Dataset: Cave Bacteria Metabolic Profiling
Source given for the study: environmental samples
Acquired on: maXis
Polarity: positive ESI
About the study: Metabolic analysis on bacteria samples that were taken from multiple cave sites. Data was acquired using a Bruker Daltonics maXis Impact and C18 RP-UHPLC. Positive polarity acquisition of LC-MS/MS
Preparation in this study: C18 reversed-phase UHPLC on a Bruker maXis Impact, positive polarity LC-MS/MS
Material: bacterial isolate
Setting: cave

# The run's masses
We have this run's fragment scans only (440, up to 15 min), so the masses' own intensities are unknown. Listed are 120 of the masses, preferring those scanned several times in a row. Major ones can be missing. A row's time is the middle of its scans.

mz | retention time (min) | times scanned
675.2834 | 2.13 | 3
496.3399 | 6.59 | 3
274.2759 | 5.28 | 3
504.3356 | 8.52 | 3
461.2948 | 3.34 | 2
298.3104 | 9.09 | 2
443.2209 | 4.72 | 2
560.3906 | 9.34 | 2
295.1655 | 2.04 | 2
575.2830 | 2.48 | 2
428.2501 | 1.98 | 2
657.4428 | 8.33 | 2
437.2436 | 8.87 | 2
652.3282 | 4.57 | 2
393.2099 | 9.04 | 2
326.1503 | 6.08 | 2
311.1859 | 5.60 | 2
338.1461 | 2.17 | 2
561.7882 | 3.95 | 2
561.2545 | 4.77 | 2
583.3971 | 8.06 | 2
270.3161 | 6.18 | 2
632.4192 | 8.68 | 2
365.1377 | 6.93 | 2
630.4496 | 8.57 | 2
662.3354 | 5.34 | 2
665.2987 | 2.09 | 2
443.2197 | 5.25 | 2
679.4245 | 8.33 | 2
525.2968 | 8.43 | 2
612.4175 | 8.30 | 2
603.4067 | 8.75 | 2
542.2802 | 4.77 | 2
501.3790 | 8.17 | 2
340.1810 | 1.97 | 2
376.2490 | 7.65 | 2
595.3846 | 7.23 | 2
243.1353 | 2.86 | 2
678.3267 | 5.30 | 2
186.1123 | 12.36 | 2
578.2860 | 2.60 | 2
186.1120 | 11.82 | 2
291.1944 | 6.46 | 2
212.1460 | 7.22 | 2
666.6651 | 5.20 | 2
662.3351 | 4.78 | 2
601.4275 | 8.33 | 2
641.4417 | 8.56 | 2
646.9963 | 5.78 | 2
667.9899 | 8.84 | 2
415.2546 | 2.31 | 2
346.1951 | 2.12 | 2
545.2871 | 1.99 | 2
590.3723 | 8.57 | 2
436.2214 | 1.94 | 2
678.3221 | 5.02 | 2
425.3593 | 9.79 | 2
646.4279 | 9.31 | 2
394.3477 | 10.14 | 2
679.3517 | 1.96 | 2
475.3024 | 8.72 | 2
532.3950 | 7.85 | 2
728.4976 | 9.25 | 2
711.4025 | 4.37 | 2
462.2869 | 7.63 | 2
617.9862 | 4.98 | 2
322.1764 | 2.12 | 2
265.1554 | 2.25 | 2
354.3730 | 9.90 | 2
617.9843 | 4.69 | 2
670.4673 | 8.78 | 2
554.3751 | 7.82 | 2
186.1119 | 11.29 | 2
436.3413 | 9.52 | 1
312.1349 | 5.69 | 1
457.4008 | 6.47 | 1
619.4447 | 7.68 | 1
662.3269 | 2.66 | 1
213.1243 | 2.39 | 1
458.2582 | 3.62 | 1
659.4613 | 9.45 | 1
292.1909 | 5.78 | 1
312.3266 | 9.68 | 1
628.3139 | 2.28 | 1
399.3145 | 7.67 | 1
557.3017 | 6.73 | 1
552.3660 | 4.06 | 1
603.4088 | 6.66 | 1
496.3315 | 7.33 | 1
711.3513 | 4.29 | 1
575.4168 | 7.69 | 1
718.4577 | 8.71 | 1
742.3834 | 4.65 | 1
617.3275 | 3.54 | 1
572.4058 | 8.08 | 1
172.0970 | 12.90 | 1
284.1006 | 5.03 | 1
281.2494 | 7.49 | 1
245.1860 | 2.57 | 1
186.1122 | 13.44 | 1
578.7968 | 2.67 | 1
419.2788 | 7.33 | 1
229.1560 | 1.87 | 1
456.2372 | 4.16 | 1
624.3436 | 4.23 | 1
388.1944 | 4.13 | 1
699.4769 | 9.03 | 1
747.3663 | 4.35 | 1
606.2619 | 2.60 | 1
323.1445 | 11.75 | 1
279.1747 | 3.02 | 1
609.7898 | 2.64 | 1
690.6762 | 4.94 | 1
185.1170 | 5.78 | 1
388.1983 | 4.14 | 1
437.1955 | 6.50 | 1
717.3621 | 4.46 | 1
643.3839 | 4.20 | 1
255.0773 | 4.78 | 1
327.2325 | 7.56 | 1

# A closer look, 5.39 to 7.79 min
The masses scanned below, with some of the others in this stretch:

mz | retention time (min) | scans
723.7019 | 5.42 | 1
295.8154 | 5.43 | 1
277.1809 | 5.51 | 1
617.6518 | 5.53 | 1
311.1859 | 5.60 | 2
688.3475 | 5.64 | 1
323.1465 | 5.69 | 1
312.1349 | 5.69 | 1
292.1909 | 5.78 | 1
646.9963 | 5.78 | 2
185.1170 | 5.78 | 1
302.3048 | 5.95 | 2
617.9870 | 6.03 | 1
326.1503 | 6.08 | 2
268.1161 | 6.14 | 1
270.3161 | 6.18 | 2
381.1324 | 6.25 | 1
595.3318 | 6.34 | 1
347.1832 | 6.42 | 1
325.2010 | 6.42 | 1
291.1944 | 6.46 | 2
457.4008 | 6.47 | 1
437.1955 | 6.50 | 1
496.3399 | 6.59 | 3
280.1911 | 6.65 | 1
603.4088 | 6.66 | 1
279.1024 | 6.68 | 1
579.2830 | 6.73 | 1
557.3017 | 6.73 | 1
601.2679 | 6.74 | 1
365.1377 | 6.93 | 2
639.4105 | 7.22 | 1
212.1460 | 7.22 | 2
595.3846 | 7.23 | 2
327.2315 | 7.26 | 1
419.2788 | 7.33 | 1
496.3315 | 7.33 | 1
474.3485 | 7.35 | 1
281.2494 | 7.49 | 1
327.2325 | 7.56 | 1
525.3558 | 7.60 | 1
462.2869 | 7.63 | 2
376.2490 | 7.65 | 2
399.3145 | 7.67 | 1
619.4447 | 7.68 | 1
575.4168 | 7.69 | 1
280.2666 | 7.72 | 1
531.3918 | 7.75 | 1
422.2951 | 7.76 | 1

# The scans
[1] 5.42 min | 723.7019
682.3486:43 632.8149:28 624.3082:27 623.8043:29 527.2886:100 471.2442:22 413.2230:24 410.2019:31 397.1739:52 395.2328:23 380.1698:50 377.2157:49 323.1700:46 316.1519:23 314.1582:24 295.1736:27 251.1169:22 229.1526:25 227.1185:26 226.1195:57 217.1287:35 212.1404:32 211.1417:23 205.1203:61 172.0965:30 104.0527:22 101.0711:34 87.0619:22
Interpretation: Small ions: 101.0711 C4H9N2O+. Formula: undetermined. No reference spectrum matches.

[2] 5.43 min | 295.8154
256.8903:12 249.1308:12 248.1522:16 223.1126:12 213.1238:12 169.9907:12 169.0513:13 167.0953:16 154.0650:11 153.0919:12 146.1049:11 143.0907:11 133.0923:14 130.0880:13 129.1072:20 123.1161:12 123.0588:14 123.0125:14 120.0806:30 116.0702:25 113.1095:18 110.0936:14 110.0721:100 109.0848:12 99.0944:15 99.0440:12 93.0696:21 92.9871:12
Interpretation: Formula: undetermined. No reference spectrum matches.

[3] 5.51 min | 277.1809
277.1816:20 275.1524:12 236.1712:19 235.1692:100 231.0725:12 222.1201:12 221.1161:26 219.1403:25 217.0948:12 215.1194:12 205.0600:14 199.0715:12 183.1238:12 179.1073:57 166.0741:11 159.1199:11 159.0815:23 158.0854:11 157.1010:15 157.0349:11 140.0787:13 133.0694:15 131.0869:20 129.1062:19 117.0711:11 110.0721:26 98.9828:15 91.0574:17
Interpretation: Tentative composition C17H25O3+. Much of the strong signal is not assigned to this ion.

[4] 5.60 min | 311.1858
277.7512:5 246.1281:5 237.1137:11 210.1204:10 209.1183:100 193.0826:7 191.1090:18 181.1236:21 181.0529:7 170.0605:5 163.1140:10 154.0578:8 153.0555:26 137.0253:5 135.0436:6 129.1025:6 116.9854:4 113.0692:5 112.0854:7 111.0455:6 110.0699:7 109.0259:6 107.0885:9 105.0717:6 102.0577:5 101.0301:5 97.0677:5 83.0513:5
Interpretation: Likely formula C17H26O5 ([M+H]+, ion C17H27O5+).
Peak formulas, by exact mass: 237.1137 C13H17O4+ loss of C4H10O | 209.1183 C12H17O3+ | 191.1090 C12H15O2+ | 181.1236 C11H17O2+ | 153.0555 C8H9O3+ | 137.0253 C7H5O3+ | 135.0436 C8H7O2+ | 111.0455 C6H7O2+ | 105.0717 C8H9+

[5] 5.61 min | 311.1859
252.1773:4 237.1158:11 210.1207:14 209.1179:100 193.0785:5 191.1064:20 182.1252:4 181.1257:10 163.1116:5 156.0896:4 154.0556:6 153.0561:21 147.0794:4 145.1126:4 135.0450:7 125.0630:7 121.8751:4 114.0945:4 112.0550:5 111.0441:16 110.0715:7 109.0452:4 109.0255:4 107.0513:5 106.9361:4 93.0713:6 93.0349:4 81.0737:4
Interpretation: Likely formula C17H26O5 ([M+H]+, ion C17H27O5+).
Peak formulas, by exact mass: 209.1179 C12H17O3+ | 191.1064 C12H15O2+ | 163.1116 C11H15O+ | 153.0561 C8H9O3+ | 147.0794 C10H11O+ | 135.0450 C8H7O2+ | 111.0441 C6H7O2+ | 93.0713 C7H9+

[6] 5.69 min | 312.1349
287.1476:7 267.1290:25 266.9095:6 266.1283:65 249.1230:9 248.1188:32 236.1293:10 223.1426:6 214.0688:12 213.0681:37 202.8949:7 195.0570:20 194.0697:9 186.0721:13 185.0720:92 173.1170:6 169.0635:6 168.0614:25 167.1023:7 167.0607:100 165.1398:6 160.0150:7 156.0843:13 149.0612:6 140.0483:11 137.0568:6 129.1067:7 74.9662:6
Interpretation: Tentatively CC(C)C(NC(=O)c1cc2c(cn1)[nH]c1ccccc12)C(=O)O (C17H17N3O3, [M+H]+).
Peak formulas, by exact mass: 266.1283 C16H16N3O+ loss of CH2O2 | 248.1188 C16H14N3+ loss of CH2O2 + H2O | 213.0681 C12H9N2O2+ loss of C5H9NO | 195.0570 C12H7N2O+ | 194.0697 C12H8N3+ | 185.0720 C11H9N2O+ | 167.0607 C11H7N2+ | 149.0612 C9H9O2+ | 140.0483 C10H6N+
Chance of each structure for C17H17N3O3 [M+H]+: CC(C)C(NC(=O)c1cc2c(cn1)[nH]c1ccccc12)C(=O)O (0.55) | CC(C)C(NC(=O)c1nccc2c1[nH]c1ccccc12)C(=O)O (in silico) (0.05) | not listed (0.40)

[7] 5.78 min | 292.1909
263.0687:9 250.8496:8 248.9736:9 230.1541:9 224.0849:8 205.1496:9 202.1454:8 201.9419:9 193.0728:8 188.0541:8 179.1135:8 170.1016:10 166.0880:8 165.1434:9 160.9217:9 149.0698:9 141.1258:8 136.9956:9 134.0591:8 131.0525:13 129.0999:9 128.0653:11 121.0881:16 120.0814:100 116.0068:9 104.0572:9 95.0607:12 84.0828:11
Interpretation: [M+H]+ of C17H25NO3; probably Phe-C8:0, CCCCCCCC(=O)NC(Cc1ccccc1)C(=O)O or a near isomer.
Peak formulas, by exact mass: 230.1541 C15H20NO+ loss of C2H6O2 | 202.1454 C10H20NO3+ loss of C7H6 | 166.0880 C9H12NO2+ | 141.1258 C9H17O+ | 134.0591 C8H8NO+ | 120.0814 C8H10N+
Chance of each structure for C17H25NO3 [M+H]+: Phe-C8:0, CCCCCCCC(=O)NC(Cc1ccccc1)C(=O)O (0.42) | 2-[(3-ethyl-4-methylpentanoyl)amino]-3-phenylpropanoic acid, CCC(CC(=O)NC(Cc1ccccc1)C(=O)O)C(C)C (0.04) | 2-(5,5-dimethylhexanoylamino)-3-phenylpropanoic acid, CC(C)(C)CCCC(=O)NC(Cc1ccccc1)C(=O)O (0.04) | not listed (0.50)

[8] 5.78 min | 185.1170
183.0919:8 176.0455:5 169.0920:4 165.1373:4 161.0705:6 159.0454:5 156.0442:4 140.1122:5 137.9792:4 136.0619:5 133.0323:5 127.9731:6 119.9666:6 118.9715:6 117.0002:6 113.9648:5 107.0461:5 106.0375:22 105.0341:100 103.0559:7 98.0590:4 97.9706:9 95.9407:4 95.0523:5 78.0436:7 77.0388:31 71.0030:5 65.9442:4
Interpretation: Tentative composition C10H17O3+.
Peak formulas, by exact mass: 105.0341 C7H5O+ | 103.0559 C8H7+ | 77.0388 C6H5+

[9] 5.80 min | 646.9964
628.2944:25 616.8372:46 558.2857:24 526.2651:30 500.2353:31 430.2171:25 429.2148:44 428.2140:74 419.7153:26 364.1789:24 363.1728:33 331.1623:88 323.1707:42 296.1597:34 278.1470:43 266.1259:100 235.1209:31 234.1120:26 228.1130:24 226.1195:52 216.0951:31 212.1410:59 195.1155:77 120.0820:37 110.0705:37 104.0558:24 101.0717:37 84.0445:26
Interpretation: Small ions: 101.0717 C4H9N2O+. Formula: undetermined. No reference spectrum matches.

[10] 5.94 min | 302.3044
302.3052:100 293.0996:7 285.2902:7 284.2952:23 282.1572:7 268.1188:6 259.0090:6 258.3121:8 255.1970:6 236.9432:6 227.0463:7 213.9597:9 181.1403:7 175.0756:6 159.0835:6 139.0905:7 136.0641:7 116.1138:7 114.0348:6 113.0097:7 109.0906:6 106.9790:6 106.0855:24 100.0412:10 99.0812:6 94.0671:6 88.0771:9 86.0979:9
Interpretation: Tentative composition C18H40NO2+.

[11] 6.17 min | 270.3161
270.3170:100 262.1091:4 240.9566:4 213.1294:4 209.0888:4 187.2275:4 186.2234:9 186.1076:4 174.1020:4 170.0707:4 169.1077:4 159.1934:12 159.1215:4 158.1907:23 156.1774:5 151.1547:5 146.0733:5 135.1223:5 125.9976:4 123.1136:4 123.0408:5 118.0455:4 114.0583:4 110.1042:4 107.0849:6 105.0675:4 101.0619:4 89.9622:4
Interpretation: Tentative composition C18H40N+.

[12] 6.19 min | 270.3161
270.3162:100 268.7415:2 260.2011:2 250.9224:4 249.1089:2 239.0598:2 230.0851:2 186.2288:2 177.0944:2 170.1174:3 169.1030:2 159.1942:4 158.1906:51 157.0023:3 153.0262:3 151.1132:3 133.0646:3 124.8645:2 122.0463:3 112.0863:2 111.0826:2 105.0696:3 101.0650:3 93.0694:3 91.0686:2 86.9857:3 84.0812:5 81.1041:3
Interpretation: Tentative composition C18H40N+.
Peak formulas, by exact mass: 270.3162 C18H40N+ (precursor) | 158.1906 C10H24N+

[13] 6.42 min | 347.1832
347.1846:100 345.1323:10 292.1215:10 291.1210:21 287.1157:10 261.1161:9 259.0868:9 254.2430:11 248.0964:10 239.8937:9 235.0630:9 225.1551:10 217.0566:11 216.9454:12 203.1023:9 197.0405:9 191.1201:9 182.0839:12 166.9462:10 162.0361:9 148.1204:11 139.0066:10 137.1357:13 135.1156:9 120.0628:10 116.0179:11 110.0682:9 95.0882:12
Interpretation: Tentative composition C18H28NaO5+. Another ion of the same compound would help confirm this. Much of the strong signal is not assigned to this ion.

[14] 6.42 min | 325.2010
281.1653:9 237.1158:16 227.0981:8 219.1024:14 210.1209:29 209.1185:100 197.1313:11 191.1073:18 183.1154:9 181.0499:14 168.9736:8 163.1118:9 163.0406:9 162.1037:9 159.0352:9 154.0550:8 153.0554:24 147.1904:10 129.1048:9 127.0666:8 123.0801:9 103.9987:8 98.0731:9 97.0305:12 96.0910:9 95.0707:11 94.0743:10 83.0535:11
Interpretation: Likely formula C18H28O5 ([M+H]+, ion C18H29O5+). A better scan would help confirm this.
Peak formulas, by exact mass: 209.1185 C12H17O3+ | 197.1313 C15H17+ | 191.1073 C12H15O2+ | 181.0499 C9H9O4+ | 163.1118 C11H15O+ | 163.0406 C9H7O3+ | 153.0554 C8H9O3+ | 123.0801 C8H11O+

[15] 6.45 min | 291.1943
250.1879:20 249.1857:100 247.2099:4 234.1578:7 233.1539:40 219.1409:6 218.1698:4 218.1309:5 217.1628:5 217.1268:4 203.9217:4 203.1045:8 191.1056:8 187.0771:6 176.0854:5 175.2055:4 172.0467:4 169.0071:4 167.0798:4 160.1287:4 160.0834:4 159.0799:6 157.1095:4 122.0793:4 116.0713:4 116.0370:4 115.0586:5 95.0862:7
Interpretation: Composition C18H27O3+; not identified further. A better scan would help confirm this.
Peak formulas, by exact mass: 249.1857 C16H25O2+ loss of C2H2O | 233.1539 C15H21O2+ loss of C3H6O | 203.1045 C13H15O2+ loss of C5H12O | 191.1056 C12H15O2+ | 159.0799 C11H11O+ | 95.0862 C7H11+

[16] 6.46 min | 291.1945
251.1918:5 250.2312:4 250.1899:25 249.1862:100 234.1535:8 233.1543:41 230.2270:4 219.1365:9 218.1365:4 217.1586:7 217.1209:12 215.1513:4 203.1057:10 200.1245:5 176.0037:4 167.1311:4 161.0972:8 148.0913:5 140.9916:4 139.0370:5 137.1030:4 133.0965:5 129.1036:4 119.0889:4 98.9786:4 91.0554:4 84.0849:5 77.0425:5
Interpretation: Composition C18H27O3+; not identified further. A better scan would help confirm this.
Peak formulas, by exact mass: 249.1862 C16H25O2+ loss of C2H2O | 233.1543 C15H21O2+ loss of C3H6O | 219.1365 C14H19O2+ loss of C4H8O | 217.1586 C15H21O+ loss of C3H6O2 | 217.1209 C14H17O2+ loss of C4H10O | 203.1057 C13H15O2+ loss of C5H12O | 161.0972 C11H13O+ | 91.0554 C7H7+

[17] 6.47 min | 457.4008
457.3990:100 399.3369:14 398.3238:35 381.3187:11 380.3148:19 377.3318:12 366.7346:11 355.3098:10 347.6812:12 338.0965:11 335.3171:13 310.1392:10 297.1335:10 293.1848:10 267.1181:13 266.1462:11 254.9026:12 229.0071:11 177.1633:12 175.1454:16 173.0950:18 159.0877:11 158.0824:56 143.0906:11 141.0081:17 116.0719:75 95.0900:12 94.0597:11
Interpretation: Small ions: 116.0719 C5H10NO2+. Formula candidates: C26H53N2O4+, score 0.15. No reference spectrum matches.

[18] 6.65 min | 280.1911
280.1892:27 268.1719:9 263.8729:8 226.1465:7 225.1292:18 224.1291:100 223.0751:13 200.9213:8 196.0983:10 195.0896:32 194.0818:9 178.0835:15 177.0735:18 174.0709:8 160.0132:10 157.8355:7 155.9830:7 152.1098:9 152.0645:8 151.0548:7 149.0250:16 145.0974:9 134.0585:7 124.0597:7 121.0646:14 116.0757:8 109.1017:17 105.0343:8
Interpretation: Tentative composition C16H26NO3+.
Peak formulas, by exact mass: 280.1892 C16H26NO3+ (precursor) | 226.1465 C12H20NO3+ loss of C4H6 | 224.1291 C12H18NO3+ loss of C4H8 | 196.0983 C10H14NO3+ loss of C6H12 | 194.0818 C10H12NO3+ loss of C6H14 | 151.0548 C12H7+ | 149.0250 C8H5O3+ | 134.0585 C8H8NO+ | 121.0646 C8H9O+ | 109.1017 C8H13+ | 105.0343 C7H5O+

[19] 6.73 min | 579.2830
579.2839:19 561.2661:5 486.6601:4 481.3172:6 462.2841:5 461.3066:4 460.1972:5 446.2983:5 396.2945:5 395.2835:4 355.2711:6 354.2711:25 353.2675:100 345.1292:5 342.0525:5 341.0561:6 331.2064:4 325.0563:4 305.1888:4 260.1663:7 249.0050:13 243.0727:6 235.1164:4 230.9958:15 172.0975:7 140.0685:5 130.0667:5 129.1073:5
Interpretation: A weak lead: SQMG 16:0, C25H48O11S, [M+Na]+. A better scan would help confirm this.
Peak formulas, by exact mass: 579.2839 C25H48NaO11S+ (precursor) | 561.2661 C25H46NaO10S+ loss of H2O | 481.3172 C25H46NaO7+ loss of H2O4S | 341.0561 C11H17O10S+ | 331.2064 C15H32NaO6+ | 243.0727 C7H15O9+

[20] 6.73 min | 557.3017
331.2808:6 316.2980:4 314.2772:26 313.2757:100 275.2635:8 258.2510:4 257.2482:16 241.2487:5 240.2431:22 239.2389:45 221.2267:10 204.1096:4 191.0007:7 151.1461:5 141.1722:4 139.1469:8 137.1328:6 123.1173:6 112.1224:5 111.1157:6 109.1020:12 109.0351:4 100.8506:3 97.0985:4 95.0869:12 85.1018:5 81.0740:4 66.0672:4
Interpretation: Elutes with scan 19, and the two masses fit one molecule, C25H48O11S, as [M+Na]+ there and [M+H]+ here. A weak lead: SQMG 16:0, C25H48O11S, [M+H]+.
Peak formulas, by exact mass: 331.2808 C19H39O4+ | 313.2757 C19H37O3+ | 257.2482 C16H33O2+ | 239.2389 C16H31O+ | 221.2267 C16H29+ | 191.0007 C6H7O5S+ | 139.1469 C10H19+ | 137.1328 C10H17+ | 123.1173 C9H15+ | 111.1157 C8H15+ | 109.1020 C8H13+ | 95.0869 C7H11+ | 85.1018 C6H13+

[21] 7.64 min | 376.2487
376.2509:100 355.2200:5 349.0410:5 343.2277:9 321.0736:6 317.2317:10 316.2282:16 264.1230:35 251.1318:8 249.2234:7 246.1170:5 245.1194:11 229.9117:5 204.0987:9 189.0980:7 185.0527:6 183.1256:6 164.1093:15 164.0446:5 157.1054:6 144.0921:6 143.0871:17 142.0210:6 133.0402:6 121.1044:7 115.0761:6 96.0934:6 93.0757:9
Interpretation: Tentative composition C22H34NO4+.

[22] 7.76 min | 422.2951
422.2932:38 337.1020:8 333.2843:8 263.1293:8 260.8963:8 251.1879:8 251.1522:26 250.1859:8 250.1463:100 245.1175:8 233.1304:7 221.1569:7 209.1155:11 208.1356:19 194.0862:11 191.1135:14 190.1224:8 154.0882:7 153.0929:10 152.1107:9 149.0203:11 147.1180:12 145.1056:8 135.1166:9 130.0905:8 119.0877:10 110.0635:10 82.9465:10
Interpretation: Tentative composition C24H40NO5+. A better scan would help confirm this.
Peak formulas, by exact mass: 422.2932 C24H40NO5+ (precursor) | 263.1293 C15H19O4+ | 250.1463 C14H20NO3+ | 209.1155 C12H17O3+ | 208.1356 C12H18NO2+ | 190.1224 C12H16NO+ | 154.0882 C8H12NO2+ | 153.0929 C9H13O2+ | 147.1180 C11H15+ | 135.1166 C10H15+

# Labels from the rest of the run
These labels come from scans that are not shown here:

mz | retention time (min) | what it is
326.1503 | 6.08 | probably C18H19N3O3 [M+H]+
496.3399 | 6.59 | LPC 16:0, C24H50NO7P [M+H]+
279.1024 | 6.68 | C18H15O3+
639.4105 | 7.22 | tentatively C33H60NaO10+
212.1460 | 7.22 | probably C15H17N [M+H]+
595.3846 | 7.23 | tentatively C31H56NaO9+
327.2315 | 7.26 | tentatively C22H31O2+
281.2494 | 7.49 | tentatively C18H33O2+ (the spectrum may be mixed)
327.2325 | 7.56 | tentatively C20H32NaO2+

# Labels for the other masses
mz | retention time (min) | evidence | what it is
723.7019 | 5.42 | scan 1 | no label
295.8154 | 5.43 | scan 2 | no label
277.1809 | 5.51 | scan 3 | tentatively C17H25O3+ (the spectrum may be mixed)
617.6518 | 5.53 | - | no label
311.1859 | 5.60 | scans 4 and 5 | probably C17H26O5 [M+H]+
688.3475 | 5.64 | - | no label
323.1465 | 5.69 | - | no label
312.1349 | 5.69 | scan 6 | tentatively CC(C)C(NC(=O)c1cc2c(cn1)[nH]c1ccccc12)C(=O)O, C17H17N3O3 [M+H]+
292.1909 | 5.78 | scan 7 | likely Phe-C8:0 or an isomer, C17H25NO3 [M+H]+
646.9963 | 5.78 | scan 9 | no label
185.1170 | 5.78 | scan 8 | tentatively C10H17O3+
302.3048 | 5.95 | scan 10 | tentatively C18H40NO2+
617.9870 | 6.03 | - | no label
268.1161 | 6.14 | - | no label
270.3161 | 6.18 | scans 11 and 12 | tentatively C18H40N+
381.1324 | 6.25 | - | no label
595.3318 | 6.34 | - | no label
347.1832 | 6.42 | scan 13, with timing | probably [M+Na]+ of the molecule that gives 325.2010 (C18H28O5)
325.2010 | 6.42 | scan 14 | probably C18H28O5 [M+H]+
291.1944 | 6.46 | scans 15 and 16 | probably C18H27O3+
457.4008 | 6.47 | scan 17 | no label
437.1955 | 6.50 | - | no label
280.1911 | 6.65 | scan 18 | tentatively C16H26NO3+
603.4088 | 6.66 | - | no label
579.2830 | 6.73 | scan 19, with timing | probably [M+Na]+ of the molecule that gives 557.3017 (tentatively SQMG 16:0)
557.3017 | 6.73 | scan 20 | tentatively SQMG 16:0, C25H48O11S [M+H]+
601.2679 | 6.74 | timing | probably [M+2Na-H]+ of the molecule that gives 557.3017 (tentatively SQMG 16:0)
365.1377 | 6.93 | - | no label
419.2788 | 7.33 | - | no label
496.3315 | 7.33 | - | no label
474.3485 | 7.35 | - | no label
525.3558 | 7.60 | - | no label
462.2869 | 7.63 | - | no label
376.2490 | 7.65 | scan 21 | tentatively C22H34NO4+
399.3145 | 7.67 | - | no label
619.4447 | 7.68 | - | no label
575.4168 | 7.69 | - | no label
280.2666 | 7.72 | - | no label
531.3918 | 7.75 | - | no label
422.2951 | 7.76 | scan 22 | tentatively C24H40NO5+

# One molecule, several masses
- At 6.42 min, 2 masses probably come from one molecule, C18H28O5: 325.2010 [M+H]+ and 347.1832 [M+Na]+.
- At 6.73 min, 3 masses probably come from one molecule, tentatively SQMG 16:0 (C25H48O11S): 557.3017 [M+H]+, 579.2830 [M+Na]+ and 601.2679 [M+2Na-H]+.